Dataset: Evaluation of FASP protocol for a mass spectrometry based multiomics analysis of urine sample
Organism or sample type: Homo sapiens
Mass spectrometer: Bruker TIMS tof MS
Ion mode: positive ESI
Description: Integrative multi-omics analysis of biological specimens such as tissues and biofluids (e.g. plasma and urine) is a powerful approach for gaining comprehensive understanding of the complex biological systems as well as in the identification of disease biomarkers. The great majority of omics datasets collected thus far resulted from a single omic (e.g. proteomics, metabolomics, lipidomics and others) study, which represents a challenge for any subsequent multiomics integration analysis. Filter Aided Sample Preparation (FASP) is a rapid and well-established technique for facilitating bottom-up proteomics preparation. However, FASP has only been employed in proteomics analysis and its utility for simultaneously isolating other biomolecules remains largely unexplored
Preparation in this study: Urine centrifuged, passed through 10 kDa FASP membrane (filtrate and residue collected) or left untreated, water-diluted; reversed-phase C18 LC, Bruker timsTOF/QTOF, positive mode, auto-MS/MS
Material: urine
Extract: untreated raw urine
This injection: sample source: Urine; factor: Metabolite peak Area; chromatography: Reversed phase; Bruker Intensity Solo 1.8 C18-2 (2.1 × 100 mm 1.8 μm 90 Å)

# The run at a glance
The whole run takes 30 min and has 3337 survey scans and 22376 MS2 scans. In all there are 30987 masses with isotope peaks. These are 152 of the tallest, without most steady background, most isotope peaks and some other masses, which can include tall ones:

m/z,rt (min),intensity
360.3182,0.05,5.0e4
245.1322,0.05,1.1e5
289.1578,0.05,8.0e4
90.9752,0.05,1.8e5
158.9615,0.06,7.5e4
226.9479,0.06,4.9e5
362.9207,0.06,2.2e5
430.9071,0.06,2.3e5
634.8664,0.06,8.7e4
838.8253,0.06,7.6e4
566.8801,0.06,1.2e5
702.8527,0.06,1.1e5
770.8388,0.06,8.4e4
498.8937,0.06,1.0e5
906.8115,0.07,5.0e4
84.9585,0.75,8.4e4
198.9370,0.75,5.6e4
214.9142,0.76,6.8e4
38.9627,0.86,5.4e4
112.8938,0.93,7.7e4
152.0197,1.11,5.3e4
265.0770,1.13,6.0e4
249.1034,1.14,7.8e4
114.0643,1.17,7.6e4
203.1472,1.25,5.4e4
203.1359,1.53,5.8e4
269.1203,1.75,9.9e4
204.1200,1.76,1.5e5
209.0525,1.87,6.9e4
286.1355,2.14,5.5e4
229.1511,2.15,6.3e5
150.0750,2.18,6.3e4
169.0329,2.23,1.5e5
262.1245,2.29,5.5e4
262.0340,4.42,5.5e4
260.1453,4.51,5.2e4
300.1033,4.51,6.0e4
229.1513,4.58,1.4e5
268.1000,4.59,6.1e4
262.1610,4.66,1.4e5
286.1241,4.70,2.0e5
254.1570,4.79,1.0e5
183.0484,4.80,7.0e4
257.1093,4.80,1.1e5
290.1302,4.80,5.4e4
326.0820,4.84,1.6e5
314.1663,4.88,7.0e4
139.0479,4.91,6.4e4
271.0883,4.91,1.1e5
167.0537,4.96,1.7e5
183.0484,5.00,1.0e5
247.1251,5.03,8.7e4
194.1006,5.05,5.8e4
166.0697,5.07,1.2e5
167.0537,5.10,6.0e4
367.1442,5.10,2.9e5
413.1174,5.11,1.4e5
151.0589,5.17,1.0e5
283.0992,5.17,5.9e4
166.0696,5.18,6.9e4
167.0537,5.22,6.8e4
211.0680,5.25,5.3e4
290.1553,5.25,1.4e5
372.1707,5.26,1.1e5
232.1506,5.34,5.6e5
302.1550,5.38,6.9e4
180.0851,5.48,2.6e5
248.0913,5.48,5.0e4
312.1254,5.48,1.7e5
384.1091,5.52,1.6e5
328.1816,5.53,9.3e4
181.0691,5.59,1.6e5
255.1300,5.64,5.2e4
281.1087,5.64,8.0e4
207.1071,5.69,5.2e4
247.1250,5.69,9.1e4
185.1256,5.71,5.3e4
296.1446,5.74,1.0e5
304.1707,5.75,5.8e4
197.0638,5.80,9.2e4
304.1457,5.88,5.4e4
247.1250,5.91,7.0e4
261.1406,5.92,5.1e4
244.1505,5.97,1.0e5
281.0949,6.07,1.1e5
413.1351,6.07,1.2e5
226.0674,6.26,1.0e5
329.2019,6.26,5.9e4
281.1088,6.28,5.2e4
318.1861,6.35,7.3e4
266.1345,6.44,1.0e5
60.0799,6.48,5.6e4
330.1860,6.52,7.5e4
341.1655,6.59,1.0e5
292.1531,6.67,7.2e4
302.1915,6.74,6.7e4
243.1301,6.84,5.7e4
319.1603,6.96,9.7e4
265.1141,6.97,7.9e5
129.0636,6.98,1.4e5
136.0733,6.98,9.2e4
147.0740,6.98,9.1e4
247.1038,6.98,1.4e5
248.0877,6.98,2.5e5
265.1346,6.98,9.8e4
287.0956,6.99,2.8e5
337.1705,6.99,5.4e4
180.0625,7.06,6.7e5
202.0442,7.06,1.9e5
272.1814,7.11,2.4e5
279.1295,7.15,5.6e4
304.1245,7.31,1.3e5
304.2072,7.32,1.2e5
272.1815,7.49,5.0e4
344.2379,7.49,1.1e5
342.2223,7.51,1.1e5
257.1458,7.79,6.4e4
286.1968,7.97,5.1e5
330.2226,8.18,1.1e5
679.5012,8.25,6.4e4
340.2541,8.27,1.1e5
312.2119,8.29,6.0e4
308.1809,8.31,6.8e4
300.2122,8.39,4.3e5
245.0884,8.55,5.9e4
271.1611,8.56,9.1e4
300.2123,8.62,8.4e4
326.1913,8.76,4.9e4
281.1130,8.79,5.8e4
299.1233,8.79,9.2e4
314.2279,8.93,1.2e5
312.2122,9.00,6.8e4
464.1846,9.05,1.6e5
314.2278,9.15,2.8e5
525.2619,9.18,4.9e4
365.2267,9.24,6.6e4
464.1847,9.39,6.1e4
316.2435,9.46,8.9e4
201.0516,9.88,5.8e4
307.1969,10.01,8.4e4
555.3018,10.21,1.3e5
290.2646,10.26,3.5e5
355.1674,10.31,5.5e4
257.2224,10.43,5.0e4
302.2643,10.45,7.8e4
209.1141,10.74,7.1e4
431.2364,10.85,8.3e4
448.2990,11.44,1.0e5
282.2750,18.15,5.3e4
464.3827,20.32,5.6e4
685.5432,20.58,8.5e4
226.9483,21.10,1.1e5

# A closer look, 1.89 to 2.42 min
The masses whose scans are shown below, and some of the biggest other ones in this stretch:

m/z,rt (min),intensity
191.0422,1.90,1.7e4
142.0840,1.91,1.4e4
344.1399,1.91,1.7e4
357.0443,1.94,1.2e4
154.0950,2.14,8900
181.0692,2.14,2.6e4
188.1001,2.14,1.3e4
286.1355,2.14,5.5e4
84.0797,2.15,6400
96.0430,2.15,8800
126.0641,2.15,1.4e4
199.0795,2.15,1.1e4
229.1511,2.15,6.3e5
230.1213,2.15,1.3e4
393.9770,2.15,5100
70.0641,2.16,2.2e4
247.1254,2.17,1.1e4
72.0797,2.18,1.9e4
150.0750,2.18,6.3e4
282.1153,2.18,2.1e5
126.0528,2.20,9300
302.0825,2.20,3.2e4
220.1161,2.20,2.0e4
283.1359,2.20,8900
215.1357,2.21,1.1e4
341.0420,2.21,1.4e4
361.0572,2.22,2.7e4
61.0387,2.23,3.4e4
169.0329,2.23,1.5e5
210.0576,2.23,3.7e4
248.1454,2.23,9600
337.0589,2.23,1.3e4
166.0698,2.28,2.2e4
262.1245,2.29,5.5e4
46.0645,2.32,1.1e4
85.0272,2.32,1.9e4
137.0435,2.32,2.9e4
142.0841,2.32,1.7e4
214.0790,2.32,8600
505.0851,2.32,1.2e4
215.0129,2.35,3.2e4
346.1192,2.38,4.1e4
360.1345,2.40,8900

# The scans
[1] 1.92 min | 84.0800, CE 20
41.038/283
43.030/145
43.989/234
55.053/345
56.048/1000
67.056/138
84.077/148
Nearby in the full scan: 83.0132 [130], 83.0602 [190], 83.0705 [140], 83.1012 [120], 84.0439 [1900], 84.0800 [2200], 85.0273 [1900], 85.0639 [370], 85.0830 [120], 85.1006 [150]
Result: The ion is C5H10N+. Confidence 1.00.
Assigned peaks:
- 41.038 C3H5+
- 55.053 C4H7+
- 56.048 C3H6N+
Chance of each structure:
- Prolinol, OCC1CCCN1 as [M+H-H2O]+ 0.26
- piperidin-3-ol, OC1CCCNC1 as [M+H-H2O]+ 0.10
- Tetrahydropyridine, C1=CNCCC1 as [M+H]+ 0.05
- none of these 0.59

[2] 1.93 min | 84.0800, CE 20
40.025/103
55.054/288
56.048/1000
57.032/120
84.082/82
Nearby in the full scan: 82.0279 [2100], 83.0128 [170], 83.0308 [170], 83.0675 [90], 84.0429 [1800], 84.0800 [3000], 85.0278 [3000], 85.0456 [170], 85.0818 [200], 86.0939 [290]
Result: Ion C5H10N+, likely [M+H]+ of C5H9N; structure open. Confidence 0.83.
Assigned peaks:
- 55.054 C4H7+
- 56.048 C3H6N+
- 84.082 C5H10N+ precursor
Chance of each structure for C5H9N [M+H]+:
- Pentanenitrile, CCCCC#N 0.40
- 2-methyl-1-azabicyclo[1.1.1]pentane, CC1C2CN1C2 0.11
- 2-Methylbutyronitrile, CCC(C)C#N 0.05
- none of these 0.44

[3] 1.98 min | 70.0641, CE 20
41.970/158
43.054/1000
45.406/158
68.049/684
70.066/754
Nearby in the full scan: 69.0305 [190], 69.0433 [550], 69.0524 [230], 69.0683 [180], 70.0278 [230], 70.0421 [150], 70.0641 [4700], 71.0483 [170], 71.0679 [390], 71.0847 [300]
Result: The ion is C4H8N+. A better scan would help confirm this. Confidence 0.97.
Assigned peaks:
- 43.054 C3H7+
- 70.066 C4H8N+ precursor

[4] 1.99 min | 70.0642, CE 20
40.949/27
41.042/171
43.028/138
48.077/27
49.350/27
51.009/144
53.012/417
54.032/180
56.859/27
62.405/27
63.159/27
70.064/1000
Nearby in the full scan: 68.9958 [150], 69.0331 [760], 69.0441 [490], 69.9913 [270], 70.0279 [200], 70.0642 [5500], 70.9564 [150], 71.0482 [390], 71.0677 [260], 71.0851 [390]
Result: Tentative composition C4H8N+. A better scan would help confirm this.

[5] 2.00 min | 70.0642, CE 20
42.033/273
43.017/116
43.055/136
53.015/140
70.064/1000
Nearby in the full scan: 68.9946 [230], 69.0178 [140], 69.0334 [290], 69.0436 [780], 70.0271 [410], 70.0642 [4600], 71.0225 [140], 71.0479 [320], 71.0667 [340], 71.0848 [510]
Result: Ion C4H8N+, likely [M+H]+ of C4H7N; structure open. A better scan would help confirm this. Confidence 0.86.
Assigned peaks:
- 42.033 C2H4N+
- 43.055 C3H7+
- 70.064 C4H8N+ precursor
Chance of each structure for C4H7N [M+H]+:
- 1-Pyrroline, C1=NCCC1 0.14
- Butyronitrile, CCCC#N 0.08
- none of these 0.78

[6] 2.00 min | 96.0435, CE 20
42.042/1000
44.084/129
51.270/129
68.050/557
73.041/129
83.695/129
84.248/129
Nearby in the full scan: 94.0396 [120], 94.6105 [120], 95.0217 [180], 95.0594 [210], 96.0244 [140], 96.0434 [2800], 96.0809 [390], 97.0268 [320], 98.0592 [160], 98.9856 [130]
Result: Tentative composition C5H6NO+. Some main peaks are unassigned, so the spectrum may be mixed.

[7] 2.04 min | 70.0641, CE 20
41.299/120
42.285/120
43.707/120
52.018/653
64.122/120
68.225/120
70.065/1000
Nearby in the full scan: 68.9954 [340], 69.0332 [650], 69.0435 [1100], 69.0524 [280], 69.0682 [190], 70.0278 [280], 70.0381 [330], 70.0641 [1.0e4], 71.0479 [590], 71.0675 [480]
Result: The ion is C4H8N+. A better scan would help confirm this. Some main peaks are unassigned, so the spectrum may be mixed.

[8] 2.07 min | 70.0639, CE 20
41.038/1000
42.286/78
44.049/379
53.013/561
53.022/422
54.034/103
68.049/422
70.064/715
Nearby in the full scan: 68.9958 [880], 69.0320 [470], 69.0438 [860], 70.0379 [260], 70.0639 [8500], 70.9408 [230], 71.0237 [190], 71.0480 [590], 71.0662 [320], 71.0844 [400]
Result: Ion C4H8N+, likely [M+H]+ of C4H7N; structure open. A better scan would help confirm this. Confidence 0.81.
Assigned peaks:
- 41.038 C3H5+
- 44.049 C2H6N+
- 54.034 C3H4N+
- 70.064 C4H8N+ precursor
Chance of each structure for C4H7N [M+H]+:
- Isobutyronitrile, CC(C)C#N 0.12
- Butyronitrile, CCCC#N 0.05
- none of these 0.83

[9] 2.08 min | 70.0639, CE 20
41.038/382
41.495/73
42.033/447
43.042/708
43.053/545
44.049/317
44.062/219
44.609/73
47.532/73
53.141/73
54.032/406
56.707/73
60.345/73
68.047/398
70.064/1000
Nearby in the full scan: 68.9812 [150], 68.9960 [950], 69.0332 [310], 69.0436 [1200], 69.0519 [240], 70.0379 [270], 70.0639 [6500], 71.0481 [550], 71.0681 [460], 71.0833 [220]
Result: The ion is C4H8N+. May be an in-source fragment. Confidence 0.92.
Assigned peaks:
- 41.038 C3H5+
- 42.033 C2H4N+
- 43.053 C3H7+
- 44.049 C2H6N+
- 54.032 C3H4N+
- 70.064 C4H8N+ precursor

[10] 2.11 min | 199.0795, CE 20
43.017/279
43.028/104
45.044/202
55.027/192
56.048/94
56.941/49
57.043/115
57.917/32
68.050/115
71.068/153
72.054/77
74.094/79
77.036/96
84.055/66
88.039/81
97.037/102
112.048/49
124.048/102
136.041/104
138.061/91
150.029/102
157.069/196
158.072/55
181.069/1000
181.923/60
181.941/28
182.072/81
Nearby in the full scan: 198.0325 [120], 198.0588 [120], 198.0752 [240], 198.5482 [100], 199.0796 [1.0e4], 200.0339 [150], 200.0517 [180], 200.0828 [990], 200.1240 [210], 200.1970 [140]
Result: The ion is C7H11N4O3+. A better scan would help confirm this.

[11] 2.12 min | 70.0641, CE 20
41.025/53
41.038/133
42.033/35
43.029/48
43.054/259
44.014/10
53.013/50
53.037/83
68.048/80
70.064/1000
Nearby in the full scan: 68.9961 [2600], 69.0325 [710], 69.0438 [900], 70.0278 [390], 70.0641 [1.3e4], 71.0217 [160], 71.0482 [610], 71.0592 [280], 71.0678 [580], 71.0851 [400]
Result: Ion C4H8N+, likely [M+H]+ of C4H7N; structure open. Confidence 0.85.
Assigned peaks:
- 41.038 C3H5+
- 42.033 C2H4N+
- 43.054 C3H7+
- 53.037 C4H5+
- 70.064 C4H8N+ precursor

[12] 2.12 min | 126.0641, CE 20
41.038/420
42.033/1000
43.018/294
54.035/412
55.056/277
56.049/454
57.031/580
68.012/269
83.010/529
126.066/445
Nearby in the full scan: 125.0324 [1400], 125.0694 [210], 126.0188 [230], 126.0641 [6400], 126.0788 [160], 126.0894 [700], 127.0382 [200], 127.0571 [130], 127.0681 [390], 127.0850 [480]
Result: Tentative composition C5H8N3O+. A better scan would help confirm this. Confidence 0.90.
Assigned peaks:
- 41.038 C3H5+
- 42.033 C2H4N+
- 43.018 C2H3O+
- 54.035 C3H4N+
- 55.056 C4H7+
- 56.049 C3H6N+
- 68.012 C3H2NO+
- 126.066 C5H8N3O+ precursor
Chance of each structure for C5H7N3O [M+H]+:
- 1-Methylcytosine, Cn1ccc(N)nc1=O 0.05
- 5-methylcytosine, Cc1cnc(=O)[nH]c1N 0.03
- 2-methoxypyrimidin-4-amine, COc1nccc(N)n1 0.03
- none of these 0.89

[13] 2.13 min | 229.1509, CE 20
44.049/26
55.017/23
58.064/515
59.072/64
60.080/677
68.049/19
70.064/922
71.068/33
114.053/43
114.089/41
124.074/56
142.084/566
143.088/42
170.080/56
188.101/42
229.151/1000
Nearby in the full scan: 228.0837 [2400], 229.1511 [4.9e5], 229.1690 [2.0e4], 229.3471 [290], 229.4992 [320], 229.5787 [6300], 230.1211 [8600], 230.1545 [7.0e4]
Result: Tentative composition C11H21N2O3+. Confidence 0.65.
Assigned peaks:
- 58.064 C3H8N+
- 60.080 C3H10N+
- 70.064 C4H8N+
- 114.053 C5H8NO2+
- 114.089 C6H12NO+
- 124.074 C7H10NO+
- 142.084 C7H12NO2+
- 170.080 C8H12NO3+
- 229.151 C11H21N2O3+ precursor

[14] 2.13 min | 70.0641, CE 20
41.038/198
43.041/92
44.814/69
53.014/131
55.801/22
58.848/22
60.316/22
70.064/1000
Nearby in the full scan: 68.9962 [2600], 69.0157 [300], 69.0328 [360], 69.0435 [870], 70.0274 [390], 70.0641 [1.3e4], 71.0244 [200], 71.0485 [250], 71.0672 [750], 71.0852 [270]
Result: Ion C4H8N+, likely [M+H]+ of C4H7N; structure open. A better scan would help confirm this. Confidence 0.86.
Assigned peaks:
- 41.038 C3H5+
- 70.064 C4H8N+ precursor
Chance of each structure for C4H7N [M+H]+:
- 1-Pyrroline, C1=NCCC1 0.14
- Butyronitrile, CCCC#N 0.08
- none of these 0.78

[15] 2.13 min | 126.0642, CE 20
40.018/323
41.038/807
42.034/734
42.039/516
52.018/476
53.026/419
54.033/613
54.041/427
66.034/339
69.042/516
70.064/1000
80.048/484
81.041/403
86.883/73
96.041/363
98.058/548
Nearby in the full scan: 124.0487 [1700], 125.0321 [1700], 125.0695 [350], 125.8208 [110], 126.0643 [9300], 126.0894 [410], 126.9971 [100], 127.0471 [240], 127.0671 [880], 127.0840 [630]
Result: By mass alone: 70.064 C4H8N+, 69.042 C3H5N2+, 54.033 C3H4N+, 42.034 C2H4N+, 41.038 C3H5+, 40.018 C2H2N+. Possible markers: 70.064 (proline immonium). Ranked ion formulas (unconfirmed): C5H8N3O+, score 0.43. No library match.

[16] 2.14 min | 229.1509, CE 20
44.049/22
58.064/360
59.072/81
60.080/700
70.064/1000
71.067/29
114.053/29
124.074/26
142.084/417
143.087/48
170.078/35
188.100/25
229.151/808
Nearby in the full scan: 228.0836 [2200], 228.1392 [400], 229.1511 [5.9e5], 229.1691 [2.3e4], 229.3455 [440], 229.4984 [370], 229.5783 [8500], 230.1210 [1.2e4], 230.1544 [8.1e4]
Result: Tentative composition C11H21N2O3+. Confidence 0.65.
Assigned peaks:
- 58.064 C3H8N+
- 60.080 C3H10N+
- 70.064 C4H8N+
- 142.084 C7H12NO2+
- 229.151 C11H21N2O3+ precursor

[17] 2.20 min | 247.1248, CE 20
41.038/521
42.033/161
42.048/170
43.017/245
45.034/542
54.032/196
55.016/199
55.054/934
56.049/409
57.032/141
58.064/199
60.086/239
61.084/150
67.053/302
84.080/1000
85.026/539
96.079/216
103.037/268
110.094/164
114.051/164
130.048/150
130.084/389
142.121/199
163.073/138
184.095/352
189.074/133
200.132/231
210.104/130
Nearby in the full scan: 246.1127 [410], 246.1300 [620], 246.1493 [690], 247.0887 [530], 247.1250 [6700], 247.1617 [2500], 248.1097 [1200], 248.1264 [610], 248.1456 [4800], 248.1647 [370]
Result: Tentative composition C10H19N2O5+. This spectrum alone may not be enough to confirm it. Confidence 0.67.
Assigned peaks:
- 41.038 C3H5+
- 42.033 C2H4N+
- 43.017 C2H3O+
- 45.034 C2H5O+
- 54.032 C3H4N+
- 55.016 C3H3O+
- 55.054 C4H7+
- 56.049 C3H6N+
- 57.032 C3H5O+
- 58.064 C3H8N+
- 67.053 C5H7+
- 84.080 C5H10N+
- 85.026 C4H5O2+
- 96.079 C6H10N+
- 103.037 C4H7O3+
- 130.048 C5H8NO3+
- 130.084 C6H12NO2+
- 142.121 C8H16NO+
- 184.095 C9H14NO3+
- 189.074 C8H13O5+
Chance of each structure for C10H18N2O5 [M+H]+:
- Ile-Asp, CCC(C)C(N)C(=O)NC(CC(=O)O)C(=O)O 0.08
- Leu-Asp, CC(C)CC(N)C(=O)NC(CC(=O)O)C(=O)O 0.07
- Asp-Ile, CCC(C)C(NC(=O)C(N)CC(=O)O)C(=O)O 0.04
- none of these 0.81

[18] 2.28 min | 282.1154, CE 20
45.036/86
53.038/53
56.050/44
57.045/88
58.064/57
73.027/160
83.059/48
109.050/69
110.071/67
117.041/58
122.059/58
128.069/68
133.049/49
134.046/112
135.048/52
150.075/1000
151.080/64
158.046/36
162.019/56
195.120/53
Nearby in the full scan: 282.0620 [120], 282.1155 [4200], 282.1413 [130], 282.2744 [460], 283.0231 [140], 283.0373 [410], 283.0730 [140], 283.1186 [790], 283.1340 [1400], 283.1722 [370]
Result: The ion is C11H16N5O4+. A better scan would help confirm this. Confidence 0.90.
Assigned peaks:
- 53.038 C4H5+
- 56.050 C3H6N+
- 57.045 C2H5N2+
- 58.064 C3H8N+
- 83.059 C4H7N2+
- 110.071 C5H8N3+
- 122.059 C7H8NO+
- 128.069 C6H10NO2+
- 134.046 C5H4N5+

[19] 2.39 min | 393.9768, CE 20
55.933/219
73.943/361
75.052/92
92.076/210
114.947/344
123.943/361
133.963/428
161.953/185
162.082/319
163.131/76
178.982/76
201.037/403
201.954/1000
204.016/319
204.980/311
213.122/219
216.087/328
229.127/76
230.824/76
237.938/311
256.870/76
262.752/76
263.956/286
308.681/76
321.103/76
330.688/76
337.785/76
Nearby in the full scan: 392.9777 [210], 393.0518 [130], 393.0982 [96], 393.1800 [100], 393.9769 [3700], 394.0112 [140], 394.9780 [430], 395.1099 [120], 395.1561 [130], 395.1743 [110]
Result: Likely inorganic or metal-containing ion. Confidence 0.65.

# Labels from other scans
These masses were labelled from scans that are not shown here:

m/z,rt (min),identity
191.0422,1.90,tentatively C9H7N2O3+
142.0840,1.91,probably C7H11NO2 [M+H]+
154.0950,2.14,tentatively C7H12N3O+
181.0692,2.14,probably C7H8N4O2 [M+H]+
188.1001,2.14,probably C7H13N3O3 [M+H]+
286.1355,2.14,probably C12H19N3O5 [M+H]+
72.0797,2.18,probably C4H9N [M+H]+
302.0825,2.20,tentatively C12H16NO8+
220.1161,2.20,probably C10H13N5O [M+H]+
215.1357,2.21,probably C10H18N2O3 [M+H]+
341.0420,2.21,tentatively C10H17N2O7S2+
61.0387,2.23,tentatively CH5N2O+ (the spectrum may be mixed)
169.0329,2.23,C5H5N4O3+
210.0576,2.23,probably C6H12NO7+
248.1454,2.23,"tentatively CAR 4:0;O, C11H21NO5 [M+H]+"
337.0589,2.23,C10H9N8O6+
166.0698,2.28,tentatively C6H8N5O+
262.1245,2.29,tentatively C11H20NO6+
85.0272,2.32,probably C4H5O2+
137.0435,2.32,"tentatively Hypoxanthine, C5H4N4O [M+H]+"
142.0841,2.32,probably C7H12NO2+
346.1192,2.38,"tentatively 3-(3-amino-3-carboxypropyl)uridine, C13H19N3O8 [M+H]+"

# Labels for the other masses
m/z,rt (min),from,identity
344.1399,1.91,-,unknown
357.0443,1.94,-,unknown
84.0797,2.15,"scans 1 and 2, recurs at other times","probably C5H9N [M+H]+ (perhaps background, or a peak's tail)"
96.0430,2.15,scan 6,tentatively C5H6NO+ (the spectrum may be mixed)
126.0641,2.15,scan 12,tentatively C5H8N3O+
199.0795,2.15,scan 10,probably C7H11N4O3+
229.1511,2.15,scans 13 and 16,tentatively C11H21N2O3+
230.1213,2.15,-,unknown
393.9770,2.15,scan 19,probably an inorganic or metal-containing ion
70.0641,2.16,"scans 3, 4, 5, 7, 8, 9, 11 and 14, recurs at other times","probably C4H7N [M+H]+ (perhaps background, or a peak's tail)"
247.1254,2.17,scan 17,tentatively C10H19N2O5+
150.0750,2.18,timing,probably an in-source fragment of the molecule that gives 282.1153 (C11H16N5O4+)
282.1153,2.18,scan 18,probably C11H16N5O4+
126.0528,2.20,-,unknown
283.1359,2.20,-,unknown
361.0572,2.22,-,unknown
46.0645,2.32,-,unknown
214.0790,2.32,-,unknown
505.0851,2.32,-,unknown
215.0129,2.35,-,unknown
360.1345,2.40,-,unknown